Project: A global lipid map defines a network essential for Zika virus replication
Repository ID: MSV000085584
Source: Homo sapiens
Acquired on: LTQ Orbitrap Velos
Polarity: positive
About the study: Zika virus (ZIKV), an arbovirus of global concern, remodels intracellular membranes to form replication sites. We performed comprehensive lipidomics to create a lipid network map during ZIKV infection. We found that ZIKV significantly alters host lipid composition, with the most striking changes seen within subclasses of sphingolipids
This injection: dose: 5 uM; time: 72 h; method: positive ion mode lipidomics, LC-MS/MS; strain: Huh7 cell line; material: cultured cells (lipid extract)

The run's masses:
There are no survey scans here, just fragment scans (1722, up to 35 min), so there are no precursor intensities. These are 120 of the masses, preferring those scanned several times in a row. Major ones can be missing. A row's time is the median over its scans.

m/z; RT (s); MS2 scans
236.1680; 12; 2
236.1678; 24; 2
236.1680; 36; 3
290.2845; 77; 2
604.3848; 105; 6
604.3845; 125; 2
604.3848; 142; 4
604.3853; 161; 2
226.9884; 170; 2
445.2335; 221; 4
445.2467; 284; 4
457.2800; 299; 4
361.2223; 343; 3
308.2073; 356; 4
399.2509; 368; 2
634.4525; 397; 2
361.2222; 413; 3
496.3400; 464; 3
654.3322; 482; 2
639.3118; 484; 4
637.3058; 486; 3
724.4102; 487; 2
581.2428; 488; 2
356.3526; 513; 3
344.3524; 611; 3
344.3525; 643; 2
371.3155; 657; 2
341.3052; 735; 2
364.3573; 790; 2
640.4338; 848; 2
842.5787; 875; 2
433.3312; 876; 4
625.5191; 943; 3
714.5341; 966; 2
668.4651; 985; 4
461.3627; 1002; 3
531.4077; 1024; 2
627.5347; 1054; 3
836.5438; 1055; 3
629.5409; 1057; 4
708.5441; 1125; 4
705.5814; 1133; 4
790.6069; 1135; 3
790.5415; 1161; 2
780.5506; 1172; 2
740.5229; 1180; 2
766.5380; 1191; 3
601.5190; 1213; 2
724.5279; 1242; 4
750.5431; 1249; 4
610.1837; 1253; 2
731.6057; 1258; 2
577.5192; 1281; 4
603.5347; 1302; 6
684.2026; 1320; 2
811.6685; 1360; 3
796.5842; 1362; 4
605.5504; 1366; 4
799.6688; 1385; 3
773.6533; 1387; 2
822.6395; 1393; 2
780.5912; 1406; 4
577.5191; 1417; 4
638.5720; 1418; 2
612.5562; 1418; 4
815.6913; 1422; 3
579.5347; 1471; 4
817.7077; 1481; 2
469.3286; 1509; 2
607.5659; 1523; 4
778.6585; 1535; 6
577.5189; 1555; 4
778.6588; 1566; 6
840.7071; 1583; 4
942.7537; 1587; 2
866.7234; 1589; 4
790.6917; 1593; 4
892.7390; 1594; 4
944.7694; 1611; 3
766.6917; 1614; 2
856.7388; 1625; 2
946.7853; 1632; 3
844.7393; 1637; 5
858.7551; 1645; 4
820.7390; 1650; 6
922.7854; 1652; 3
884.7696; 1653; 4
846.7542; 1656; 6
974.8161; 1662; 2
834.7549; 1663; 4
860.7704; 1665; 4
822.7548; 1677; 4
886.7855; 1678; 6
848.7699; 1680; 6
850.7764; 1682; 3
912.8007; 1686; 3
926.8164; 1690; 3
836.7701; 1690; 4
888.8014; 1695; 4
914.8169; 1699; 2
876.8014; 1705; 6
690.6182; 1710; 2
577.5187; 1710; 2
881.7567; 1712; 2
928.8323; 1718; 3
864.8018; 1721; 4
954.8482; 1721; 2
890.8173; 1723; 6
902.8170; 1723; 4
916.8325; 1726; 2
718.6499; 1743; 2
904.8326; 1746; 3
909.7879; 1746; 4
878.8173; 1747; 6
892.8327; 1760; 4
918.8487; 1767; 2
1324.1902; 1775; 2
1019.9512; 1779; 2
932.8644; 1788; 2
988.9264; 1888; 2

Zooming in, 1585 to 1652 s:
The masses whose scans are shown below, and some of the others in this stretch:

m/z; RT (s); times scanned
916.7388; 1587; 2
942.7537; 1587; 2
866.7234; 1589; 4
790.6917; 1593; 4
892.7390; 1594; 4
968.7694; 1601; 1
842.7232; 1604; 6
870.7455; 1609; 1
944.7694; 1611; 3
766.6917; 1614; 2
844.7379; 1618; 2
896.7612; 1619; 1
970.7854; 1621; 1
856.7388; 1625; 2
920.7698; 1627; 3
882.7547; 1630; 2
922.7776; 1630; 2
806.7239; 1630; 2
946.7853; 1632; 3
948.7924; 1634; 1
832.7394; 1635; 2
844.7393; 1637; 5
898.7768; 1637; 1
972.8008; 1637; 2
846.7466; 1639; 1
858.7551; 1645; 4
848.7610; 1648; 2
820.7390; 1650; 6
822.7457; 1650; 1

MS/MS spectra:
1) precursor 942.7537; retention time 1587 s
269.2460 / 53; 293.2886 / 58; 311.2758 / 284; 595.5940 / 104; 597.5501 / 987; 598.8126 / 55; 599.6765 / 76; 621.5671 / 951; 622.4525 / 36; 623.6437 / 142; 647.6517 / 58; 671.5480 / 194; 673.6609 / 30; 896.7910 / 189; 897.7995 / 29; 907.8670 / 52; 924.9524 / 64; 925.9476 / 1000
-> Best ion formula, uncertain: C61H100NO6+.

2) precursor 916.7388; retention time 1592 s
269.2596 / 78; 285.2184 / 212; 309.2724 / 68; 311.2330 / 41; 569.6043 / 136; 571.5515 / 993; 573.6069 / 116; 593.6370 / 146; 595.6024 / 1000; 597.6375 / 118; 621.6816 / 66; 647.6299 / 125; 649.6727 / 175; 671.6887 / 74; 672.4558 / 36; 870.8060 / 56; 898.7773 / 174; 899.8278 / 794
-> Best ion formula, uncertain: C59H98NO6+.

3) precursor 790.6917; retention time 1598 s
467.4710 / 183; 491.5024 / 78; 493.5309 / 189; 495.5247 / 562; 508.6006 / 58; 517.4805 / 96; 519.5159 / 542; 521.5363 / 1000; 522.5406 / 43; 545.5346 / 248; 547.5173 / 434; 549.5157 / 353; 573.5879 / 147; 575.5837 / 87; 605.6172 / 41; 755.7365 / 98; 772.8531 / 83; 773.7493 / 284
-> Best ion formula, uncertain: C49H92NO6+.

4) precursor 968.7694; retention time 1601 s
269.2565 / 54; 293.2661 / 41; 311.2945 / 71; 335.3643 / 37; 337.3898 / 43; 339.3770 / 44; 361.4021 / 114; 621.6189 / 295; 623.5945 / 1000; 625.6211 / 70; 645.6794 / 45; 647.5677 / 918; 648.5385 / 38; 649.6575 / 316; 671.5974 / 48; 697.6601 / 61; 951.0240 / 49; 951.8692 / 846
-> Best ion formula, uncertain: C63H102NO6+.

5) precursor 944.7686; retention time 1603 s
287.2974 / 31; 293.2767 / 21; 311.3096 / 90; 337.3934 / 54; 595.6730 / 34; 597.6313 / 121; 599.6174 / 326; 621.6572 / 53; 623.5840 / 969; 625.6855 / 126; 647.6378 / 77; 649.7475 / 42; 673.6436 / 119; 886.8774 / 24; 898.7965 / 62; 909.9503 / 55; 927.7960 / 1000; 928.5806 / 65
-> Best ion formula, uncertain: C61H102NO6+.

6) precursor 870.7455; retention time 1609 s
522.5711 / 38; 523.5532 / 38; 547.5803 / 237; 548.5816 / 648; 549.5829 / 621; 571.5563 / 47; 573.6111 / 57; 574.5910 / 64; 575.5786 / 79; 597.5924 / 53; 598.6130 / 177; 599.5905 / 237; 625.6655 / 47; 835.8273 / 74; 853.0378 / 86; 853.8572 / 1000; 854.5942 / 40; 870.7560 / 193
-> Best ion formula, uncertain: C55H98NO6+. The selected precursor is its M+2 isotope peak.

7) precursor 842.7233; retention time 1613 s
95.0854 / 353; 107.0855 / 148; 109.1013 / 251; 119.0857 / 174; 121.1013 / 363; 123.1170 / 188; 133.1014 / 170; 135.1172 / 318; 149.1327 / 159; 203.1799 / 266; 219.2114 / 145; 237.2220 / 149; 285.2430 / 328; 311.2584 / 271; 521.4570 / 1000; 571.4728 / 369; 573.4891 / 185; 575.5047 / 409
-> Best ion formula, uncertain: C53H96NO6+.
Annotated peaks:
  95.0854 C7H11+
  107.0855 C8H11+
  109.1013 C8H13+
  119.0857 C9H11+
  121.1013 C9H13+
  123.1170 C9H15+
  133.1014 C10H13+
  135.1172 C10H15+
  149.1327 C11H17+
  203.1799 C15H23+
  219.2114 C16H27+
  237.2220 C16H29O+
  285.2430 C17H33O3+
  311.2584 C19H35O3+
  521.4570 C33H61O4+
  571.4728 C37H63O4+
  573.4891 C37H65O4+
  575.5047 C37H67O4+

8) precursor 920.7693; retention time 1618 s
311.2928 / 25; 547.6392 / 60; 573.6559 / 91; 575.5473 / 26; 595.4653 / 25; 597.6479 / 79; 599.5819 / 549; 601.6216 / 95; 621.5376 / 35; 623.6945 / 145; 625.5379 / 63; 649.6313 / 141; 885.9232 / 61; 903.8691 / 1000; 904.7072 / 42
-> Best ion formula, uncertain: C59H102NO6+. Much of the strong signal is not assigned to this ion.

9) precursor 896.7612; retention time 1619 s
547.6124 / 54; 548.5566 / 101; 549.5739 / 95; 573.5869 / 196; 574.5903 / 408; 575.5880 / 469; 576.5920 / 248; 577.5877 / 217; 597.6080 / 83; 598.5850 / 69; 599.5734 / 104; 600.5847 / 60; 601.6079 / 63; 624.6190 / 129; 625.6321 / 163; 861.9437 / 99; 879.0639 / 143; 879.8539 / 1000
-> Best ion formula, uncertain: C57H100NO6+. The selected precursor is its M+2 isotope peak.

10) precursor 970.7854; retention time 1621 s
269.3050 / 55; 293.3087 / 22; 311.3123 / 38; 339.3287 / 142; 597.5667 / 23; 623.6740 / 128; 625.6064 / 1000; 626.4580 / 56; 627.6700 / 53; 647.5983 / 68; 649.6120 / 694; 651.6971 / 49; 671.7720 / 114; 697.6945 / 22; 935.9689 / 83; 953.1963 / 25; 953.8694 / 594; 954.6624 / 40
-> Best ion formula, uncertain: C63H104NO6+. A better scan would help confirm this.

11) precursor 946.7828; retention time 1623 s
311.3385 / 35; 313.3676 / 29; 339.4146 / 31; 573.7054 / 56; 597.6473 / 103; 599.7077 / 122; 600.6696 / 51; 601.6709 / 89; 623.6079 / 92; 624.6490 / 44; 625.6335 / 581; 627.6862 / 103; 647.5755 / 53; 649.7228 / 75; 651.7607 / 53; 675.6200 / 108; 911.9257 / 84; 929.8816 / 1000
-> Best ion formula, uncertain: C61H104NO6+. A better scan would help confirm this.

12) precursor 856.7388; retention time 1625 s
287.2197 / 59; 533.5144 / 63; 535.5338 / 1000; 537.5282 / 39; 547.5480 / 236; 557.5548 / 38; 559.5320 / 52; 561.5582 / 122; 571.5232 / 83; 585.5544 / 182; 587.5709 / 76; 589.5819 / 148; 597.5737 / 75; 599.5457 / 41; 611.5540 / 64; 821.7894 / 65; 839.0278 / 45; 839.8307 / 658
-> Best ion formula, uncertain: C54H98NO6+.

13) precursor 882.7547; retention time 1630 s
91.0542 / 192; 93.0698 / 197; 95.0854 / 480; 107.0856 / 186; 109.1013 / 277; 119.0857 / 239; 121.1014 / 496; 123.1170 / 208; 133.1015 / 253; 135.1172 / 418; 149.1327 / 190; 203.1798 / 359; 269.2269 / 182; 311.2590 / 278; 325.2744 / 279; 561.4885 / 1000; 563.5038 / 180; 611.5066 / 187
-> triacylglycerol; TG 53:6; C56H96O6; [M+NH4]+.
Annotated peaks:
  91.0542 C7H7+
  93.0698 C7H9+
  95.0854 C7H11+
  107.0856 C8H11+
  109.1013 C8H13+
  119.0857 C9H11+
  121.1014 C9H13+
  123.1170 C9H15+
  133.1015 C10H13+
  135.1172 C10H15+
  149.1327 C11H17+
  203.1798 C15H23+
  269.2269 C20H29+
  311.2590 C19H35O3+
  325.2744 C20H37O3+
  561.4885 C36H65O4+
  563.5038 C36H67O4+

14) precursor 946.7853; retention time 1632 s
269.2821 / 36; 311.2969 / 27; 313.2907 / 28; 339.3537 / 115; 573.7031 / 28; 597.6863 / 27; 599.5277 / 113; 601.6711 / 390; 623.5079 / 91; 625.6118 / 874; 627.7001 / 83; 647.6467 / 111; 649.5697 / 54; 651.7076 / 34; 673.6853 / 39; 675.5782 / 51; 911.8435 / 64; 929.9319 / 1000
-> Best ion formula, uncertain: C61H104NO6+.

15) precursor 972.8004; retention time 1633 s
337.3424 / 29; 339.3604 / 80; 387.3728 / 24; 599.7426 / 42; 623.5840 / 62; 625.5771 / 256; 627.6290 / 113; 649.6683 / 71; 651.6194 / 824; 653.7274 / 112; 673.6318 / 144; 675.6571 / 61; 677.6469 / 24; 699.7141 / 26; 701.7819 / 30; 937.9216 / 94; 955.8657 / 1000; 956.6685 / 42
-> Best ion formula, uncertain: C63H106NO6+.

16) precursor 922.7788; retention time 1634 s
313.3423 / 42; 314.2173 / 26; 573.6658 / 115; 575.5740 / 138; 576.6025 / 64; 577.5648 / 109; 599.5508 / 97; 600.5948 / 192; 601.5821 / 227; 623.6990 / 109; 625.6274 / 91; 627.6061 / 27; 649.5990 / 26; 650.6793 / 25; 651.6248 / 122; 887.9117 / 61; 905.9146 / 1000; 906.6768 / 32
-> Best ion formula, uncertain: C59H102NO6+. The selected precursor is its M+2 isotope peak.

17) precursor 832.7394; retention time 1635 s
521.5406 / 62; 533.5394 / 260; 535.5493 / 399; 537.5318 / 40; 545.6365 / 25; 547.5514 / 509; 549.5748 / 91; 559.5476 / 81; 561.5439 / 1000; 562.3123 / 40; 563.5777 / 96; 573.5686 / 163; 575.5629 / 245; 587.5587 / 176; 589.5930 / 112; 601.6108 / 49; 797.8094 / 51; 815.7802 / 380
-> Best ion formula, uncertain: C52H98NO6+.

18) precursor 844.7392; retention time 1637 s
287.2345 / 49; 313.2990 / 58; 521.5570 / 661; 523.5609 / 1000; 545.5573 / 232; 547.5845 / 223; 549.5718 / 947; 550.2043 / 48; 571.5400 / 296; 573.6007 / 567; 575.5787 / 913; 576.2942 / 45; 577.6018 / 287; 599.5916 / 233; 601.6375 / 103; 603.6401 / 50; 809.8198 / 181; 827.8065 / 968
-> Best ion formula, uncertain: C53H98NO6+.

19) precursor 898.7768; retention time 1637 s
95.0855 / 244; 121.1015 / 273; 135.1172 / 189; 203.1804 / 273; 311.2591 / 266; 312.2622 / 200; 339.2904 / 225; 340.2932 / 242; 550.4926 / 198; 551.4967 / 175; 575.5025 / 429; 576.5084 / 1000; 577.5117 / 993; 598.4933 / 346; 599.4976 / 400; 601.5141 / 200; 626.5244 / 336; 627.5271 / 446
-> Ion formula C57H102NO6+; adduct and structure open. The selected precursor is its M+2 isotope peak.

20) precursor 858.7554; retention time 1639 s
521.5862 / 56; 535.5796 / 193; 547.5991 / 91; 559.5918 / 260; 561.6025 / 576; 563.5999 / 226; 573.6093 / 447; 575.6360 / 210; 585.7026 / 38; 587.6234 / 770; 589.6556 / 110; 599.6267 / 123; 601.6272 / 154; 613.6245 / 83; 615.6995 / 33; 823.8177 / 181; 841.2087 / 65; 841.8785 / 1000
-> Best ion formula, uncertain: C54H100NO6+. A better scan would help confirm this.

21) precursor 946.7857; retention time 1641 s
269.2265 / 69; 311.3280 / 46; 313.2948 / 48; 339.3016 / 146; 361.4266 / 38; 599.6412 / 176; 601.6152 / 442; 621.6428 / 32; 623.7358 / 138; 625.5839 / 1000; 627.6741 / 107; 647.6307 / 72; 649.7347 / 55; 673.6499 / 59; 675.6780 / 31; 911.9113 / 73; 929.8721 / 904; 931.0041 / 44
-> Best ion formula, uncertain: C61H104NO6+.

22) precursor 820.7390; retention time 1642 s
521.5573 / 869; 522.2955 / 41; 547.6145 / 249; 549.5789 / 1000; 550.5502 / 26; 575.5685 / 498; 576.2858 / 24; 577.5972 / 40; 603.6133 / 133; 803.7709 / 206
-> Ion formula C51H98NO6+; adduct and structure open. A better scan would help confirm this.

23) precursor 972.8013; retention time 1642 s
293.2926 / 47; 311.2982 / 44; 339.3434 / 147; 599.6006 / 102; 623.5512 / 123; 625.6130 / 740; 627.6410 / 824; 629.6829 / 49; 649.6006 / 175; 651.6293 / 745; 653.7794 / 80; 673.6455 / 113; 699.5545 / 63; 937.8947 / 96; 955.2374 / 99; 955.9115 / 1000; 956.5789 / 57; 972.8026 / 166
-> Best ion formula, uncertain: C63H106NO6+.

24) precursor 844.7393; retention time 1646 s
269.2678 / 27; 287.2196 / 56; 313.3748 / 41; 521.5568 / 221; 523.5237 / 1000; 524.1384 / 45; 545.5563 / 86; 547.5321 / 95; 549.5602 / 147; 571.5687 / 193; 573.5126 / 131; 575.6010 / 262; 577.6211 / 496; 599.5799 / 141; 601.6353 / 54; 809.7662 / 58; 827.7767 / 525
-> Best ion formula, uncertain: C53H98NO6+. Confidence 0.84. Likely class: Glycerolipids.
Annotated peaks:
  523.5237 C38H67+
  549.5602 C37H73O2+
  573.5126 C37H67NO3+•

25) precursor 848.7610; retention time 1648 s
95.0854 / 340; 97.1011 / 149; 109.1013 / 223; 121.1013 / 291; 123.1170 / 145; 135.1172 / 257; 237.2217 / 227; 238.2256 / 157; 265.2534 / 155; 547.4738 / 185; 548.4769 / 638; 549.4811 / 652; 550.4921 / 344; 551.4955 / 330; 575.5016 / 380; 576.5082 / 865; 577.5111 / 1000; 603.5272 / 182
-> Ion formula C53H100NO6+; adduct and structure open. The selected precursor is its M+2 isotope peak.

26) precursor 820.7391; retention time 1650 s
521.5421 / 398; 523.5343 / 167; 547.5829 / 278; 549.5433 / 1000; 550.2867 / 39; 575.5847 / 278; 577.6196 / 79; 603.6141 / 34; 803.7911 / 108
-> Ion formula C51H98NO6+; adduct and structure open. A better scan would help confirm this.

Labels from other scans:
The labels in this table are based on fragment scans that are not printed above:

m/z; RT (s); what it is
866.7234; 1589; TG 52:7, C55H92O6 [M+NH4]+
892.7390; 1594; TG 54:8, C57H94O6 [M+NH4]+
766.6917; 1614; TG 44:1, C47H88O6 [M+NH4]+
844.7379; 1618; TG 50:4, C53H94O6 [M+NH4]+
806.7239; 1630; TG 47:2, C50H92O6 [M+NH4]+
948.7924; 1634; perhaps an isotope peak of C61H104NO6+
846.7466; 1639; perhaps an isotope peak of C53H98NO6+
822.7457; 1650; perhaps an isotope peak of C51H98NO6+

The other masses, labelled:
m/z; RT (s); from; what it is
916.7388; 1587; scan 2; tentatively C59H98NO6+
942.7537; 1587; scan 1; tentatively C61H100NO6+
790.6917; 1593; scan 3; tentatively C49H92NO6+
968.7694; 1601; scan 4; tentatively C63H102NO6+
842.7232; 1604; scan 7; tentatively C53H96NO6+
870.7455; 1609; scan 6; perhaps an isotope peak of C55H98NO6+
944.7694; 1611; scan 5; tentatively C61H102NO6+
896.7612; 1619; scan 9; perhaps an isotope peak of C57H100NO6+
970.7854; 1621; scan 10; tentatively C63H104NO6+
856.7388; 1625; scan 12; tentatively C54H98NO6+
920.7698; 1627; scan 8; tentatively C59H102NO6+ (the spectrum may be mixed)
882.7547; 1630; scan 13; TG 53:6, C56H96O6 [M+NH4]+
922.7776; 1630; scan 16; perhaps an isotope peak of C59H102NO6+
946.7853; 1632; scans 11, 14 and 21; tentatively C61H104NO6+
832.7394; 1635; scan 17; tentatively C52H98NO6+
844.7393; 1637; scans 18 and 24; tentatively C53H98NO6+
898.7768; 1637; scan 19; perhaps an isotope peak of C57H102NO6+
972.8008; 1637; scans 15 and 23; tentatively C63H106NO6+
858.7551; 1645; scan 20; tentatively C54H100NO6+
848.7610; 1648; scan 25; perhaps an isotope peak of C53H100NO6+
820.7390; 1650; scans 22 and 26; probably C51H98NO6+